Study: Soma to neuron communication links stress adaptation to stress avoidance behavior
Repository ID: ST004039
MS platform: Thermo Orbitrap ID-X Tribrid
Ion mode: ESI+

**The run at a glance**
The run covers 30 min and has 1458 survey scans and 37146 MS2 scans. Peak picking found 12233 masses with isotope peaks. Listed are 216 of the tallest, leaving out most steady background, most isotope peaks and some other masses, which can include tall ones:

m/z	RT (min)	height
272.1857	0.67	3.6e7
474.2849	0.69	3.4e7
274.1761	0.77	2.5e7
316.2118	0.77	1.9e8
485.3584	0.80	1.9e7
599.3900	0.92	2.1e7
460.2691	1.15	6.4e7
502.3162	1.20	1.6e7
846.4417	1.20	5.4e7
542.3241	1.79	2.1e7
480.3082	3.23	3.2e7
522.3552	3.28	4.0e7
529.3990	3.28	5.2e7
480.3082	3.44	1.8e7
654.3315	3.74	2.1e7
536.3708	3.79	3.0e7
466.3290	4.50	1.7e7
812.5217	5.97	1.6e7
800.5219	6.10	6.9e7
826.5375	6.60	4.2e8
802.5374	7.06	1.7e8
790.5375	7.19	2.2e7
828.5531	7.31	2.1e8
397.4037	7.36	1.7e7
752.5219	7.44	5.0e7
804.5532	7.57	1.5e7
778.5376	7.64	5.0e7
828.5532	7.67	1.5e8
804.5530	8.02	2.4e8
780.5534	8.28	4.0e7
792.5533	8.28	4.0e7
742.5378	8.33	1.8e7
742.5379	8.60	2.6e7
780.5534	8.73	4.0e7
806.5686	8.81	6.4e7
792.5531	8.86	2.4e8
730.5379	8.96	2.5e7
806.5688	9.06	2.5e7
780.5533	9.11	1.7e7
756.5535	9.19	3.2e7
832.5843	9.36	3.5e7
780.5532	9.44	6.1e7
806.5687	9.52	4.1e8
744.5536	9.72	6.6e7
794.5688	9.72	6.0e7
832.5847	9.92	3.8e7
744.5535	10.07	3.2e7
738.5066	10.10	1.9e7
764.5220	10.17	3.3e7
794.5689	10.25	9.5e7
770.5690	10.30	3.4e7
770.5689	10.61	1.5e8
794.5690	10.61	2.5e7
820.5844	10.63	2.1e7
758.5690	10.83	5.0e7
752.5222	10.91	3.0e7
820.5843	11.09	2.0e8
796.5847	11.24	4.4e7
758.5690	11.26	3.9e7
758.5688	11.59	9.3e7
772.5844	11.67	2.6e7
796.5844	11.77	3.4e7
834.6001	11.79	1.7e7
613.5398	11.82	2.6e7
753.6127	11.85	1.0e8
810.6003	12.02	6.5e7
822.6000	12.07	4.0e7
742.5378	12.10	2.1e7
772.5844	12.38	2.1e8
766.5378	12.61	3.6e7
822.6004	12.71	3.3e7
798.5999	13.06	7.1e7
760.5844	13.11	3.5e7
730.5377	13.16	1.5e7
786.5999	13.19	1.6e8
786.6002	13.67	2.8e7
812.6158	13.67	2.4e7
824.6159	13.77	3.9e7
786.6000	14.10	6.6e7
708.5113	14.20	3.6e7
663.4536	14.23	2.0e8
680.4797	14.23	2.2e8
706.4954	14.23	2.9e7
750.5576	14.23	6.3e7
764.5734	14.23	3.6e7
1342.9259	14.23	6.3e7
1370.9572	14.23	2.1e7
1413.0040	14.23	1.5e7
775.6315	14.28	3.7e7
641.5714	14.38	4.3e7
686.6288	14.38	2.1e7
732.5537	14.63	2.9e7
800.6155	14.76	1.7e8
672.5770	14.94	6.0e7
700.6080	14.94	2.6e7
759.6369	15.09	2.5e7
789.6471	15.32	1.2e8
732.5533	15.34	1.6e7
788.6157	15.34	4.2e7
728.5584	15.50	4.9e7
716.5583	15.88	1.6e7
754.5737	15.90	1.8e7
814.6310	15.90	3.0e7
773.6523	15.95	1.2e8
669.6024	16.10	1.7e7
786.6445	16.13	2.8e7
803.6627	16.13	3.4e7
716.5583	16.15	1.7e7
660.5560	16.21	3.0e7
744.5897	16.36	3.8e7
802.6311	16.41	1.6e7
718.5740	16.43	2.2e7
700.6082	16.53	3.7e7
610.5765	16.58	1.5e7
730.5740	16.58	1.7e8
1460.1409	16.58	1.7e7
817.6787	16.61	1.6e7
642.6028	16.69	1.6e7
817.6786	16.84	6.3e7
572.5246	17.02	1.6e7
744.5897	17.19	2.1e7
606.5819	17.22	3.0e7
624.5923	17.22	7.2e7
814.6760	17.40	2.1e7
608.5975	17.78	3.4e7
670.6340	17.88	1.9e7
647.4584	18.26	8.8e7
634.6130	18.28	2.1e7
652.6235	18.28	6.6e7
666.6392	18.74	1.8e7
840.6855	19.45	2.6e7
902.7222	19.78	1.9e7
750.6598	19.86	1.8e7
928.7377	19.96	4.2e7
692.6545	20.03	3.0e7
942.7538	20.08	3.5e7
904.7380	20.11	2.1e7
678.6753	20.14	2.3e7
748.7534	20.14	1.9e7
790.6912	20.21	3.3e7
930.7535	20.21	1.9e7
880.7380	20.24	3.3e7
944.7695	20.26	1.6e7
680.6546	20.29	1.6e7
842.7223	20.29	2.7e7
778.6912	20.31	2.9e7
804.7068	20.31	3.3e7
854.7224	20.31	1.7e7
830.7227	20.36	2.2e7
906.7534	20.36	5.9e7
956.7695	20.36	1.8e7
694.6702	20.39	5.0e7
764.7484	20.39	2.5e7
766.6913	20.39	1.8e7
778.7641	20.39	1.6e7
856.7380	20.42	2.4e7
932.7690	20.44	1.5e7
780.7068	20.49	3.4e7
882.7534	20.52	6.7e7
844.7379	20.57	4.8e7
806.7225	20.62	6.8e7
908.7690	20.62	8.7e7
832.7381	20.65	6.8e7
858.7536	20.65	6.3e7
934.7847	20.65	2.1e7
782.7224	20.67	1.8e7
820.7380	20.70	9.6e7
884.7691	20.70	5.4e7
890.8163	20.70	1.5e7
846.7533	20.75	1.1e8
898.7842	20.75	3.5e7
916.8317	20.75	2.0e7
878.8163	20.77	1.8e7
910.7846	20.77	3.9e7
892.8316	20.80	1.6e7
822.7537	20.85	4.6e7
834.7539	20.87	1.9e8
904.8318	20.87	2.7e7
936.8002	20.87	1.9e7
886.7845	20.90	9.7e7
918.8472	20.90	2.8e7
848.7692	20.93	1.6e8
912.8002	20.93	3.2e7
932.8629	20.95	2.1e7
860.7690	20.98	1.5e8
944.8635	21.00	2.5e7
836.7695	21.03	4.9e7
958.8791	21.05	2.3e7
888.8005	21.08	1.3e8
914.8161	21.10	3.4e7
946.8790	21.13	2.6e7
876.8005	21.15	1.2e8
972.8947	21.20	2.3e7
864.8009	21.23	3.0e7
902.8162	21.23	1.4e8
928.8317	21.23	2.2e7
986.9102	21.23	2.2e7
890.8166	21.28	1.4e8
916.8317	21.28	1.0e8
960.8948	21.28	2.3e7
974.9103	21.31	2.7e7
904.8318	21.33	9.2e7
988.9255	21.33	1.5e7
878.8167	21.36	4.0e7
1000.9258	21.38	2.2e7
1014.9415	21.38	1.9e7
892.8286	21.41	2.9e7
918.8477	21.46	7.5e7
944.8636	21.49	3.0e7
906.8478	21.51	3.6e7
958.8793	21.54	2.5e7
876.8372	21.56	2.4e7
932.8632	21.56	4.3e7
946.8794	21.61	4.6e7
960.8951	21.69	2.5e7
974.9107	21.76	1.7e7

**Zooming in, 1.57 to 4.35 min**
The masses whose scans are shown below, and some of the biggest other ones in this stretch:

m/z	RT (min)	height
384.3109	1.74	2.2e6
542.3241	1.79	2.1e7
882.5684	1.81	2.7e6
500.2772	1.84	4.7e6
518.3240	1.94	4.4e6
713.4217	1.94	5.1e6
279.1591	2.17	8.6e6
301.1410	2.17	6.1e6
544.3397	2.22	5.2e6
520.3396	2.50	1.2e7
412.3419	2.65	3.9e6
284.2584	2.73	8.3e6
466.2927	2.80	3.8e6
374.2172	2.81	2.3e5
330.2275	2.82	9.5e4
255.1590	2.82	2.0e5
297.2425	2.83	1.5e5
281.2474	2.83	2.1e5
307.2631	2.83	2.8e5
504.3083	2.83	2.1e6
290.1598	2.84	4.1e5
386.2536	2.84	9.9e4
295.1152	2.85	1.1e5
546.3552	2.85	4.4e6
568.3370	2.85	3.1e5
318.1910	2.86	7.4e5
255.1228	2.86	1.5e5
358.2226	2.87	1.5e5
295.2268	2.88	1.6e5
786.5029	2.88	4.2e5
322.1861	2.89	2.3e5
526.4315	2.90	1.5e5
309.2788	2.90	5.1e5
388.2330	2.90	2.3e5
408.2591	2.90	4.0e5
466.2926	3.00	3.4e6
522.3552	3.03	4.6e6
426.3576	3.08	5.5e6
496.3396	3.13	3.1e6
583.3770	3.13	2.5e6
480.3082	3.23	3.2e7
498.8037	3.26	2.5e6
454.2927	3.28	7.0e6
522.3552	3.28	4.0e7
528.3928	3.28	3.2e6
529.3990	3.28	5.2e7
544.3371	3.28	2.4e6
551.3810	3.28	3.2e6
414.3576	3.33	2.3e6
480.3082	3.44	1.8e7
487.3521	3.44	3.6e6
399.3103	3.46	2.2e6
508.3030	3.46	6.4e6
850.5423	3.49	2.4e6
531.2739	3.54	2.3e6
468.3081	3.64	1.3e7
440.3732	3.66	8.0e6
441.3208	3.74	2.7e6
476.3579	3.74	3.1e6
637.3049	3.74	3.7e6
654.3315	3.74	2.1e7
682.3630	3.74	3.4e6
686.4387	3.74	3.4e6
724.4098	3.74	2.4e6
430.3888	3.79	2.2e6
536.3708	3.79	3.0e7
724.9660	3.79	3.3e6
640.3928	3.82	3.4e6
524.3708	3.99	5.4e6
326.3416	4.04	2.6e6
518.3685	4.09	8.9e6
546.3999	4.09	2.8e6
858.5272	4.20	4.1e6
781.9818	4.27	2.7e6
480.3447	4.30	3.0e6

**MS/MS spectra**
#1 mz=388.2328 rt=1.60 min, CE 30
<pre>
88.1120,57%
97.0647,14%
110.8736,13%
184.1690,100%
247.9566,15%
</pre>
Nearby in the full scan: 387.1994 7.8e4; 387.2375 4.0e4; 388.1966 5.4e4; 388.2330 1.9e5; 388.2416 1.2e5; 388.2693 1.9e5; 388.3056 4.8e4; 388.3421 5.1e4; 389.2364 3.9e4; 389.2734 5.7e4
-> Ion formula probably C19H34NO7+. The spectrum may be mixed.
Peaks:
  184.1690 C11H22NO+
  97.0647 C6H9O+
  88.1120 C5H14N+

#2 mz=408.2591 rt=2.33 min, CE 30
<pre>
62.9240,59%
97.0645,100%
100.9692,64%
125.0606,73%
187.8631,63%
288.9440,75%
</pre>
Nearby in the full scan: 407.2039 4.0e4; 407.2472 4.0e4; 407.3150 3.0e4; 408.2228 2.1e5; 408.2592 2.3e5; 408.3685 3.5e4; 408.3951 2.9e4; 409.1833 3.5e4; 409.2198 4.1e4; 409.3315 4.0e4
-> Ion formula probably C19H38NO8+. A better scan would help confirm this. Much of the strong signal is not assigned to this ion. The spectrum may be mixed.

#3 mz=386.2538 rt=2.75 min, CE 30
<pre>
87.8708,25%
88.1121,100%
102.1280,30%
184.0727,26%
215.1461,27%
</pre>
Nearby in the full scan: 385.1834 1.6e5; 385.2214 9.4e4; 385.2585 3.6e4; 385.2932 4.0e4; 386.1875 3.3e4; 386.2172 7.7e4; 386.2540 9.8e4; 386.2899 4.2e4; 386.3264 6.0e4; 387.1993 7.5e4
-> Ion formula probably C20H36NO6+. A better scan would help confirm this. The spectrum may be mixed.
Peaks:
  102.1280 C6H16N+
  88.1121 C5H14N+

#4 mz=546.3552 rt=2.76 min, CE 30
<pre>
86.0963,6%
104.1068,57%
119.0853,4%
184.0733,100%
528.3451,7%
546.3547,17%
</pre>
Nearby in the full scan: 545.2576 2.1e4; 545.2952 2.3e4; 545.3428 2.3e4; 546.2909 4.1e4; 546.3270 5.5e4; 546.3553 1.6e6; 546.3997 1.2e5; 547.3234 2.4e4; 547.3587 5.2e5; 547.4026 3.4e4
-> LPC 20:3, C28H52NO7P, [M+H]+; lysophosphatidylcholine by its class-specific fragments.
Peaks:
  546.3547 C28H53NO7P+ (precursor)
  528.3451 C28H51NO6P+
  184.0733 C5H15NO4P+
  104.1068 C5H14NO+
  86.0963 C5H12N+

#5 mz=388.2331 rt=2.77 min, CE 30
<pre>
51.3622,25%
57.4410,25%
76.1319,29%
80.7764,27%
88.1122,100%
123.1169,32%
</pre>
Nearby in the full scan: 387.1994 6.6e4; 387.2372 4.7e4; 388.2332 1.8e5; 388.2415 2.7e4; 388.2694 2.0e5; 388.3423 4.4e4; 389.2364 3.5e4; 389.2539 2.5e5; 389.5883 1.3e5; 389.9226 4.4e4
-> Ion formula probably C19H34NO7+. This ion alone may not settle the call. The spectrum may be mixed.
Peaks:
  123.1169 C9H15+
  88.1122 C5H14N+

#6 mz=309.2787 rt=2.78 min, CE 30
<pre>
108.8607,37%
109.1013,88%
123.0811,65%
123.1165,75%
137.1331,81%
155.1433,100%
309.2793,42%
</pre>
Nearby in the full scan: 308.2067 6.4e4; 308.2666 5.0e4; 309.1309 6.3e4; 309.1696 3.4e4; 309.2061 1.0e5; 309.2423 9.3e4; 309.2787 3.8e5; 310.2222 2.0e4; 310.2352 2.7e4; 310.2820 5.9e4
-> The ion is C20H37O2+.
Peaks:
  309.2793 C20H37O2+ (precursor)
  155.1433 C10H19O+
  137.1331 C10H17+
  123.1165 C9H15+
  123.0811 C8H11O+
  109.1013 C8H13+

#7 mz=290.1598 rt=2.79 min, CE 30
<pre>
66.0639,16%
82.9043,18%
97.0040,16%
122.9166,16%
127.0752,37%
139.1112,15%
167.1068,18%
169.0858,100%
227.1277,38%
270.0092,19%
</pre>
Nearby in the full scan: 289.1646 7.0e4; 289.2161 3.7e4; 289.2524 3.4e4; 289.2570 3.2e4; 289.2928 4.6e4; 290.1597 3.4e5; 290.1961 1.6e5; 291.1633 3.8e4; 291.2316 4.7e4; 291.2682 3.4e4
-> Ion C13H24NO6+, likely [M+NH4]+ of C13H20O6; structure open.
Peaks:
  227.1277 C12H19O4+
  169.0858 C9H13O3+
  167.1068 C10H15O2+
  139.1112 C9H15O+
  127.0752 C7H11O2+

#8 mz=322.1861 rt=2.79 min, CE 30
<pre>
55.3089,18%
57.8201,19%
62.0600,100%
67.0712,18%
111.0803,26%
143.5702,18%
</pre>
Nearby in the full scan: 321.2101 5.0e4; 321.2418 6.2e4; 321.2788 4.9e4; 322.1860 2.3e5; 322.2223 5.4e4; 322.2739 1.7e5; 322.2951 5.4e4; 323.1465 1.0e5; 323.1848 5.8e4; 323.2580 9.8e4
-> Ion formula probably C14H28NO7+. This ion alone may not settle the call. The spectrum may be mixed.
Peaks:
  111.0803 C7H11O+
  62.0600 C2H8NO+

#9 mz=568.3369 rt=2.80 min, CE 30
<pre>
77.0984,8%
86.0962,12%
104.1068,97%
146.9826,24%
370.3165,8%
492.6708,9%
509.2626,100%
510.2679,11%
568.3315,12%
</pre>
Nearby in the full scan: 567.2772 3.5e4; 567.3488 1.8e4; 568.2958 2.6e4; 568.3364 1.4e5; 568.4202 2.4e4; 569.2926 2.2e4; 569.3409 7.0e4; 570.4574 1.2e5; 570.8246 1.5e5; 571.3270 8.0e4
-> Comes out with scan 4, and together they fit one molecule, C28H52NO7P, as [M+H]+ there and [M+Na]+ here. So this ion is probably C28H52NNaO7P+.
Peaks:
  568.3315 C28H52NNaO7P+ (precursor)
  509.2626 C25H43NaO7P+
  104.1068 C5H14NO+
  86.0962 C5H12N+

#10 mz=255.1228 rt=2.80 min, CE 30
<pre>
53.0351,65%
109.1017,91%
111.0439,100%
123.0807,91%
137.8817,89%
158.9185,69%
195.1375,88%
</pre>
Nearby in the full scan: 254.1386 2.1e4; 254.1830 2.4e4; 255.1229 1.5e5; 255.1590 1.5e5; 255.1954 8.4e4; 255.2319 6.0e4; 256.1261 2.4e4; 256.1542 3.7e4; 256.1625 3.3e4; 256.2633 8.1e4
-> Ion formula probably C13H19O5+. A better scan would help confirm this. The spectrum may be mixed.
Peaks:
  123.0807 C8H11O+
  111.0439 C6H7O2+
  109.1017 C8H13+

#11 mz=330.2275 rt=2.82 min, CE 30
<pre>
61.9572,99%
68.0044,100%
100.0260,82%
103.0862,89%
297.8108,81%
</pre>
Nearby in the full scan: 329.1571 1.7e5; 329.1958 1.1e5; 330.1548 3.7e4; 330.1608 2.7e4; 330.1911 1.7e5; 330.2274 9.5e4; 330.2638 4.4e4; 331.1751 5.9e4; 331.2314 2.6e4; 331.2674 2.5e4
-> The ion is C17H32NO5+. A better scan would help confirm this. Much of the strong signal is not assigned to this ion. The spectrum may be mixed.

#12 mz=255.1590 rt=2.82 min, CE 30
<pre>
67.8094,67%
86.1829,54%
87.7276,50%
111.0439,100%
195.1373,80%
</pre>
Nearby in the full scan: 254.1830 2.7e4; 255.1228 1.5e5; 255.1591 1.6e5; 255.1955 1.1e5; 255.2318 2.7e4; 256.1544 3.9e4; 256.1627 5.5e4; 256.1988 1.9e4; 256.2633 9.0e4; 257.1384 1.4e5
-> The ion is C14H23O4+. A better scan would help confirm this. The spectrum may be mixed.
Peaks:
  195.1373 C12H19O2+
  111.0439 C6H7O2+

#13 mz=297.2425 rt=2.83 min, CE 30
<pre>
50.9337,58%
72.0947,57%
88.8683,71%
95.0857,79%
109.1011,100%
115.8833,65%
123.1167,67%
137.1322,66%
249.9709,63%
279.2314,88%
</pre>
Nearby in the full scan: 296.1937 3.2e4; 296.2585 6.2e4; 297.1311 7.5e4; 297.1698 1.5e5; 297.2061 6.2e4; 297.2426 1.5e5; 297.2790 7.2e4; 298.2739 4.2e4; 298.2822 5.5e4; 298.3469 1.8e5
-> The ion is C18H33O3+.
Peaks:
  279.2314 C18H31O2+
  137.1322 C10H17+
  123.1167 C9H15+
  109.1011 C8H13+
  95.0857 C7H11+

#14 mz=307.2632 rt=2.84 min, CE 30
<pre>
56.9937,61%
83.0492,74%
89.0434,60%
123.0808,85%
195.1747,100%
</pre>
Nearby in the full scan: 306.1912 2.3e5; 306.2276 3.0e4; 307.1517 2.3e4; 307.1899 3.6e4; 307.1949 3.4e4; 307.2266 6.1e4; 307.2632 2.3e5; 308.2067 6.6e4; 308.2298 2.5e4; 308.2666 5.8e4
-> The ion is C20H35O2+.
Peaks:
  195.1747 C13H23O+
  123.0808 C8H11O+
  83.0492 C5H7O+

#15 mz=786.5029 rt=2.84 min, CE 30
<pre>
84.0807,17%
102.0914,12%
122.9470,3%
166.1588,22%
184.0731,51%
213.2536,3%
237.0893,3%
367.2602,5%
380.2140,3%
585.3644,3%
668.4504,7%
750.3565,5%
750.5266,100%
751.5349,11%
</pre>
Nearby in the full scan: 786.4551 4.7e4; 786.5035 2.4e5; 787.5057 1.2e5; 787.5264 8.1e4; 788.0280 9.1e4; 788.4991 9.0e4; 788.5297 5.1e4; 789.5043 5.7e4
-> Mass differences fit HCl to 750.5266. Low-mass fragments fit 166.1588 C11H20N+, 102.0914 C5H12NO+, 84.0807 C5H10N+. No formula scored well. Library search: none.

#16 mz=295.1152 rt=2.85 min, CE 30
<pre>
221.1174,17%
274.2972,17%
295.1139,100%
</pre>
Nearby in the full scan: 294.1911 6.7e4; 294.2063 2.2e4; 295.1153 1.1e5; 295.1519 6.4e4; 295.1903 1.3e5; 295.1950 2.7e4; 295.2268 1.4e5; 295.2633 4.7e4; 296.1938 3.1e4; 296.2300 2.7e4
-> The ion is C13H20NaO6+. This ion alone may not settle the call.
Peaks:
  295.1139 C13H20NaO6+ (precursor)
  221.1174 C13H17O3+

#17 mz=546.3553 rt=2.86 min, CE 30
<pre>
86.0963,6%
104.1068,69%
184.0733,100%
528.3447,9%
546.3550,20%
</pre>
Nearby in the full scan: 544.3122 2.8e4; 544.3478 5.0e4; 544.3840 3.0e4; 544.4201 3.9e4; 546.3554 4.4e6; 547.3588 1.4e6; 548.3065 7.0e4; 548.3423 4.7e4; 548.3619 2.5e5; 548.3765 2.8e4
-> Lipid: LPC 20:3 (C28H52NO7P, [M+H]+).
Peaks:
  546.3550 C28H53NO7P+ (precursor)
  528.3447 C28H51NO6P+
  184.0733 C5H15NO4P+
  104.1068 C5H14NO+
  86.0963 C5H12N+

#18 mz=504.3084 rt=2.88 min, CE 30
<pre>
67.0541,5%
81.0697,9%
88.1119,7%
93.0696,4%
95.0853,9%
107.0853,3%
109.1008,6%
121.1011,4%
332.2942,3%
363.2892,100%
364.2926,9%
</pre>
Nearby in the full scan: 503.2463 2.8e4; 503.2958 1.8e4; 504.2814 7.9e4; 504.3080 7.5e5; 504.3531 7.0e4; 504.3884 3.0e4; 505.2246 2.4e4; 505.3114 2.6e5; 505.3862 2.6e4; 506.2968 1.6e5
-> lysophosphatidylethanolamine; LPE 20:3; C25H46NO7P; [M+H]+.
Peaks:
  363.2892 C23H39O3+
  121.1011 C9H13+
  109.1008 C8H13+
  95.0853 C7H11+
  88.1119 C5H14N+
  81.0697 C6H9+
  67.0541 C5H7+

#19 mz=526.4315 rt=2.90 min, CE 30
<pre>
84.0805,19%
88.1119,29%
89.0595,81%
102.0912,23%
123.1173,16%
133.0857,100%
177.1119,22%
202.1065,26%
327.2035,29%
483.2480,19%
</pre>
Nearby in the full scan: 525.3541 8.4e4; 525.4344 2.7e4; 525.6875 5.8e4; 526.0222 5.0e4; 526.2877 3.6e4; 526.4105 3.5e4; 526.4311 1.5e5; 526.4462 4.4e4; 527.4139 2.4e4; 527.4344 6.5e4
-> The ion is C27H60NO8+. Likely class: Organooxygen compounds.
Peaks:
  202.1065 C9H16NO4+
  123.1173 C9H15+

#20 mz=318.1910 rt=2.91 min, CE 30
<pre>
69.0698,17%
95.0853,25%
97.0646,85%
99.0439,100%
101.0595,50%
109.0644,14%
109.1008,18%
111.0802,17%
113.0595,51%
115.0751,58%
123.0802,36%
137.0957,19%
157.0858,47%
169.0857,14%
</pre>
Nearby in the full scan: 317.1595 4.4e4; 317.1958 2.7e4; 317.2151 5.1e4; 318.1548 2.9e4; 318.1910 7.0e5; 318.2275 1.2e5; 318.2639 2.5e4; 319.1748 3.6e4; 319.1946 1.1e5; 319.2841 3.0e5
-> The ion is C15H28NO6+.
Peaks:
  169.0857 C9H13O3+
  157.0858 C8H13O3+
  137.0957 C9H13O+
  123.0802 C8H11O+
  115.0751 C6H11O2+
  113.0595 C6H9O2+
  111.0802 C7H11O+
  109.1008 C8H13+
  109.0644 C7H9O+
  101.0595 C5H9O2+
  99.0439 C5H7O2+
  97.0646 C6H9O+
  95.0853 C7H11+
  69.0698 C5H9+

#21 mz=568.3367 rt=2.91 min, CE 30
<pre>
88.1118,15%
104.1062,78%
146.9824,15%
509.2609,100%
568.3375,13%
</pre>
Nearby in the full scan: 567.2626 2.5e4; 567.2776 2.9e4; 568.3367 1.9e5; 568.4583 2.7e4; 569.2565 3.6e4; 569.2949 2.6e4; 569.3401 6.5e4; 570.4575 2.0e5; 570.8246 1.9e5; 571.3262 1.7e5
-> Comes out with scan 4, and together they fit one molecule, C28H52NO7P, as [M+H]+ there and [M+Na]+ here. So this ion is probably C28H52NNaO7P+.
Peaks:
  568.3375 C28H52NNaO7P+ (precursor)
  146.9824 C2H5NaO4P+
  104.1062 C5H14NO+
  88.1118 C5H14N+

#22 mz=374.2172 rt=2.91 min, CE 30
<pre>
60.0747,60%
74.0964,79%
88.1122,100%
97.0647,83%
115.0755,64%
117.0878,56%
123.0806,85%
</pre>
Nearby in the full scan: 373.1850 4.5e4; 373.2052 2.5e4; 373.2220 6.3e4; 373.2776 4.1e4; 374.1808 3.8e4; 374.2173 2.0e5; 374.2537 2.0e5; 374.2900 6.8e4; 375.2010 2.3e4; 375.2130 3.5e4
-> Ion formula probably C18H32NO7+. A better scan would help confirm this. The spectrum may be mixed.
Peaks:
  123.0806 C8H11O+
  115.0755 C6H11O2+
  97.0647 C6H9O+
  88.1122 C5H14N+
  74.0964 C4H12N+

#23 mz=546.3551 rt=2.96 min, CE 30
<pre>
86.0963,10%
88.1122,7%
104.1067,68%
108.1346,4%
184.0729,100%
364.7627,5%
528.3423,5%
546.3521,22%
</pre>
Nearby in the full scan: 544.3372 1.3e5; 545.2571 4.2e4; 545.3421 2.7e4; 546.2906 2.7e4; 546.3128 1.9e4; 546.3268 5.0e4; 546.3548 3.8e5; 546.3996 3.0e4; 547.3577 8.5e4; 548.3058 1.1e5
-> Lipid: LPC 20:3 (C28H52NO7P, [M+H]+).
Peaks:
  546.3521 C28H53NO7P+ (precursor)
  528.3423 C28H51NO6P+
  184.0729 C5H15NO4P+
  104.1067 C5H14NO+
  88.1122 C5H14N+
  86.0963 C5H12N+

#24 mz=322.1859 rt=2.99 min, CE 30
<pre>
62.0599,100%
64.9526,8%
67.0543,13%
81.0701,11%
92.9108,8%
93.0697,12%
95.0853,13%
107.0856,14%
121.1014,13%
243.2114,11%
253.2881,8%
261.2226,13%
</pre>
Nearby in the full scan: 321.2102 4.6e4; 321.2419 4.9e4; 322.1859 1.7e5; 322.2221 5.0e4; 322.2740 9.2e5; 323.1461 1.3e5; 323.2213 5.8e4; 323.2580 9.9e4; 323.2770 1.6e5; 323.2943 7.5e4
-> Ion formula probably C14H28NO7+. A better scan would help confirm this. The spectrum may be mixed.
Chance of each structure for C14H24O7 [M+NH4]+:
  OCC(COCC1CO1)(COCC1CO1)COCC1CO1 0.11
  none of these 0.89
Peaks:
  121.1014 C9H13+
  107.0856 C8H11+
  95.0853 C7H11+
  93.0697 C7H9+
  81.0701 C6H9+
  67.0543 C5H7+
  62.0599 C2H8NO+

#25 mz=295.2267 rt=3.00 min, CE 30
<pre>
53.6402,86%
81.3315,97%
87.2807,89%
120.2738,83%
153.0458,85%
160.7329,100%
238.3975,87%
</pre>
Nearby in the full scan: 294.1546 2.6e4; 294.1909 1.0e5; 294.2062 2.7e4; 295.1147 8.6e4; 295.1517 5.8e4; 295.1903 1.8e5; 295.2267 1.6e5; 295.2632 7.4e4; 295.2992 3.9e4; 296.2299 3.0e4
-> Ion formula probably C18H31O3+. A better scan would help confirm this. Much of the strong signal is not assigned to this ion. The spectrum may be mixed.

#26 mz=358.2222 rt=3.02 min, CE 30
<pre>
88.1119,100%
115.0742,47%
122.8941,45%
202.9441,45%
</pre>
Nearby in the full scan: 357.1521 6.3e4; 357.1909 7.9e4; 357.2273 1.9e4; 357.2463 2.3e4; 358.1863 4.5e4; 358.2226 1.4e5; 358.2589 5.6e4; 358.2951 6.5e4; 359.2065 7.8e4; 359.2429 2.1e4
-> Ion formula probably C18H32NO6+. This ion alone may not settle the call. The spectrum may be mixed.
Peaks:
  115.0742 C6H11O2+
  88.1119 C5H14N+

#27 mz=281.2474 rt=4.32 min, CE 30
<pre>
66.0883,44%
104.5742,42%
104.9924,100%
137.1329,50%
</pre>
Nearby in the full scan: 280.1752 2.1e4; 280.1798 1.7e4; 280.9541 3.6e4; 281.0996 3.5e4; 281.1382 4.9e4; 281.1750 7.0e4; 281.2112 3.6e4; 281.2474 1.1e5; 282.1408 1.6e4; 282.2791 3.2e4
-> Ion formula probably C18H33O2+. A better scan would help confirm this. Much of the strong signal is not assigned to this ion. The spectrum may be mixed.

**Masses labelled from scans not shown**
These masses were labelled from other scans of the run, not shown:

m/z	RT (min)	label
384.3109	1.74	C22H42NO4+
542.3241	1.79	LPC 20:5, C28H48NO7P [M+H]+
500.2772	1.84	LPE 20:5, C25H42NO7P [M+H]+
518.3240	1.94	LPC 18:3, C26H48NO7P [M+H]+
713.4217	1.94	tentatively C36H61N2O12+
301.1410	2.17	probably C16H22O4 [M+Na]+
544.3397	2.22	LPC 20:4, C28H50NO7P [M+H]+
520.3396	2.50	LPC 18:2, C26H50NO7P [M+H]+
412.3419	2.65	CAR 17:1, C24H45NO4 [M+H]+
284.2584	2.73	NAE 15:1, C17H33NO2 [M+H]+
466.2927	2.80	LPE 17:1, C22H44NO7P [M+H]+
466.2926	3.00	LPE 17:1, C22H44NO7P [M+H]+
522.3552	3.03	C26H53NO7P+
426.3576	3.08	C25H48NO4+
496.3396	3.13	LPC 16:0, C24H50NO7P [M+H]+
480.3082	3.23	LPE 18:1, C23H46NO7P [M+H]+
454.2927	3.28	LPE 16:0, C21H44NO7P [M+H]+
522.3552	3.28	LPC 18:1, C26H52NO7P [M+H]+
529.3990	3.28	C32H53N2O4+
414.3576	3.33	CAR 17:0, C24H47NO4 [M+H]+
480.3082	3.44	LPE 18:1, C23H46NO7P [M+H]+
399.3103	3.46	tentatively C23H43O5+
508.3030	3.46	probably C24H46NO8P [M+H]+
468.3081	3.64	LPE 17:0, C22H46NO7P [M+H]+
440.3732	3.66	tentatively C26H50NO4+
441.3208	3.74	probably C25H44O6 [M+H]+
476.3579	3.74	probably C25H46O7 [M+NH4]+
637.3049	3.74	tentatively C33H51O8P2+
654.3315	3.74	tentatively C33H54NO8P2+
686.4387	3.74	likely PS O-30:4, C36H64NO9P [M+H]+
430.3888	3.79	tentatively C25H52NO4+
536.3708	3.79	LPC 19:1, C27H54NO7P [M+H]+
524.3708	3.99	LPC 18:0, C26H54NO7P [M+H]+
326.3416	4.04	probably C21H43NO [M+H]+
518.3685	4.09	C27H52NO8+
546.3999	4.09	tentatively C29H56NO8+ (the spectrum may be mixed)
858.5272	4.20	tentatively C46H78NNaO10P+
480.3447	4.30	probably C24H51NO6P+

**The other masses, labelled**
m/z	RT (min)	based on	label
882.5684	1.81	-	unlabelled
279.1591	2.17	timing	probably [M+H]+ of the molecule that gives 301.1410 (C16H22O4)
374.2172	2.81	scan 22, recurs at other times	tentatively C18H32NO7+ (the spectrum may be mixed) (perhaps background, or a peak's tail)
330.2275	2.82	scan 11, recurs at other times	probably C17H32NO5+ (the spectrum may be mixed) (perhaps background, or a peak's tail)
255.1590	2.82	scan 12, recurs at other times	probably C14H23O4+ (the spectrum may be mixed) (perhaps background, or a peak's tail)
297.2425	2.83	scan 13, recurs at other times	C18H33O3+ (perhaps background, or a peak's tail)
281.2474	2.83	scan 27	tentatively C18H33O2+ (the spectrum may be mixed)
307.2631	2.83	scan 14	C20H35O2+
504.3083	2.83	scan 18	LPE 20:3, C25H46NO7P [M+H]+
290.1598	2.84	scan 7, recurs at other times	probably C13H20O6 [M+NH4]+ (perhaps background, or a peak's tail)
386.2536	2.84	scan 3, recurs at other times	tentatively C20H36NO6+ (the spectrum may be mixed) (perhaps background, or a peak's tail)
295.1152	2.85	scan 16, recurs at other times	probably C13H20NaO6+ (perhaps background, or a peak's tail)
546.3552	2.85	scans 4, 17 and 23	LPC 20:3, C28H52NO7P [M+H]+
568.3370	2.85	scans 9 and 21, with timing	probably [M+Na]+ of the molecule that gives 546.3552 (LPC 20:3)
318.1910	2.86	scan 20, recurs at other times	C15H28NO6+ (perhaps background, or a peak's tail)
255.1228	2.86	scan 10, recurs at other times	tentatively C13H19O5+ (the spectrum may be mixed) (perhaps background, or a peak's tail)
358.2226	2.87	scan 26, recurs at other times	tentatively C18H32NO6+ (the spectrum may be mixed) (perhaps background, or a peak's tail)
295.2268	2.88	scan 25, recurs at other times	tentatively C18H31O3+ (the spectrum may be mixed) (perhaps background, or a peak's tail)
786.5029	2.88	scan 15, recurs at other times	unlabelled (perhaps background, or a peak's tail)
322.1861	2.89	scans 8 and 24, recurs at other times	tentatively C14H28NO7+ (the spectrum may be mixed) (perhaps background, or a peak's tail)
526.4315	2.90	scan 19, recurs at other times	C27H60NO8+ (perhaps background, or a peak's tail)
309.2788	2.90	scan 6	C20H37O2+
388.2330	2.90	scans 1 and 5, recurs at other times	tentatively C19H34NO7+ (the spectrum may be mixed) (perhaps background, or a peak's tail)
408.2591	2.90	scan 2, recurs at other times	tentatively C19H38NO8+ (the spectrum may be mixed) (perhaps background, or a peak's tail)
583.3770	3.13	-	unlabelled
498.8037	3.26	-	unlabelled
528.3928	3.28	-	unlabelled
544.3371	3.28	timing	probably [M+Na]+ of the molecule that gives 522.3552 (LPC 18:1)
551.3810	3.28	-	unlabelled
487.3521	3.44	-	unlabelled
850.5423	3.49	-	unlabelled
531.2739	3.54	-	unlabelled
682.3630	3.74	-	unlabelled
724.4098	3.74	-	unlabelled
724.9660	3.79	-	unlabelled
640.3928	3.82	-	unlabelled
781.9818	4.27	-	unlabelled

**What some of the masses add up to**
- At 2.17 min, 2 masses probably come from one molecule, C16H22O4: 301.1410 [M+Na]+ and 279.1591 [M+H]+.
- At 2.85 min, 2 masses probably come from one molecule, LPC 20:3 (C28H52NO7P): 546.3552 [M+H]+ and 568.3370 [M+Na]+.
- At 3.28 min, 2 masses probably come from one molecule, LPC 18:1 (C26H52NO7P): 522.3552 [M+H]+ and 544.3371 [M+Na]+.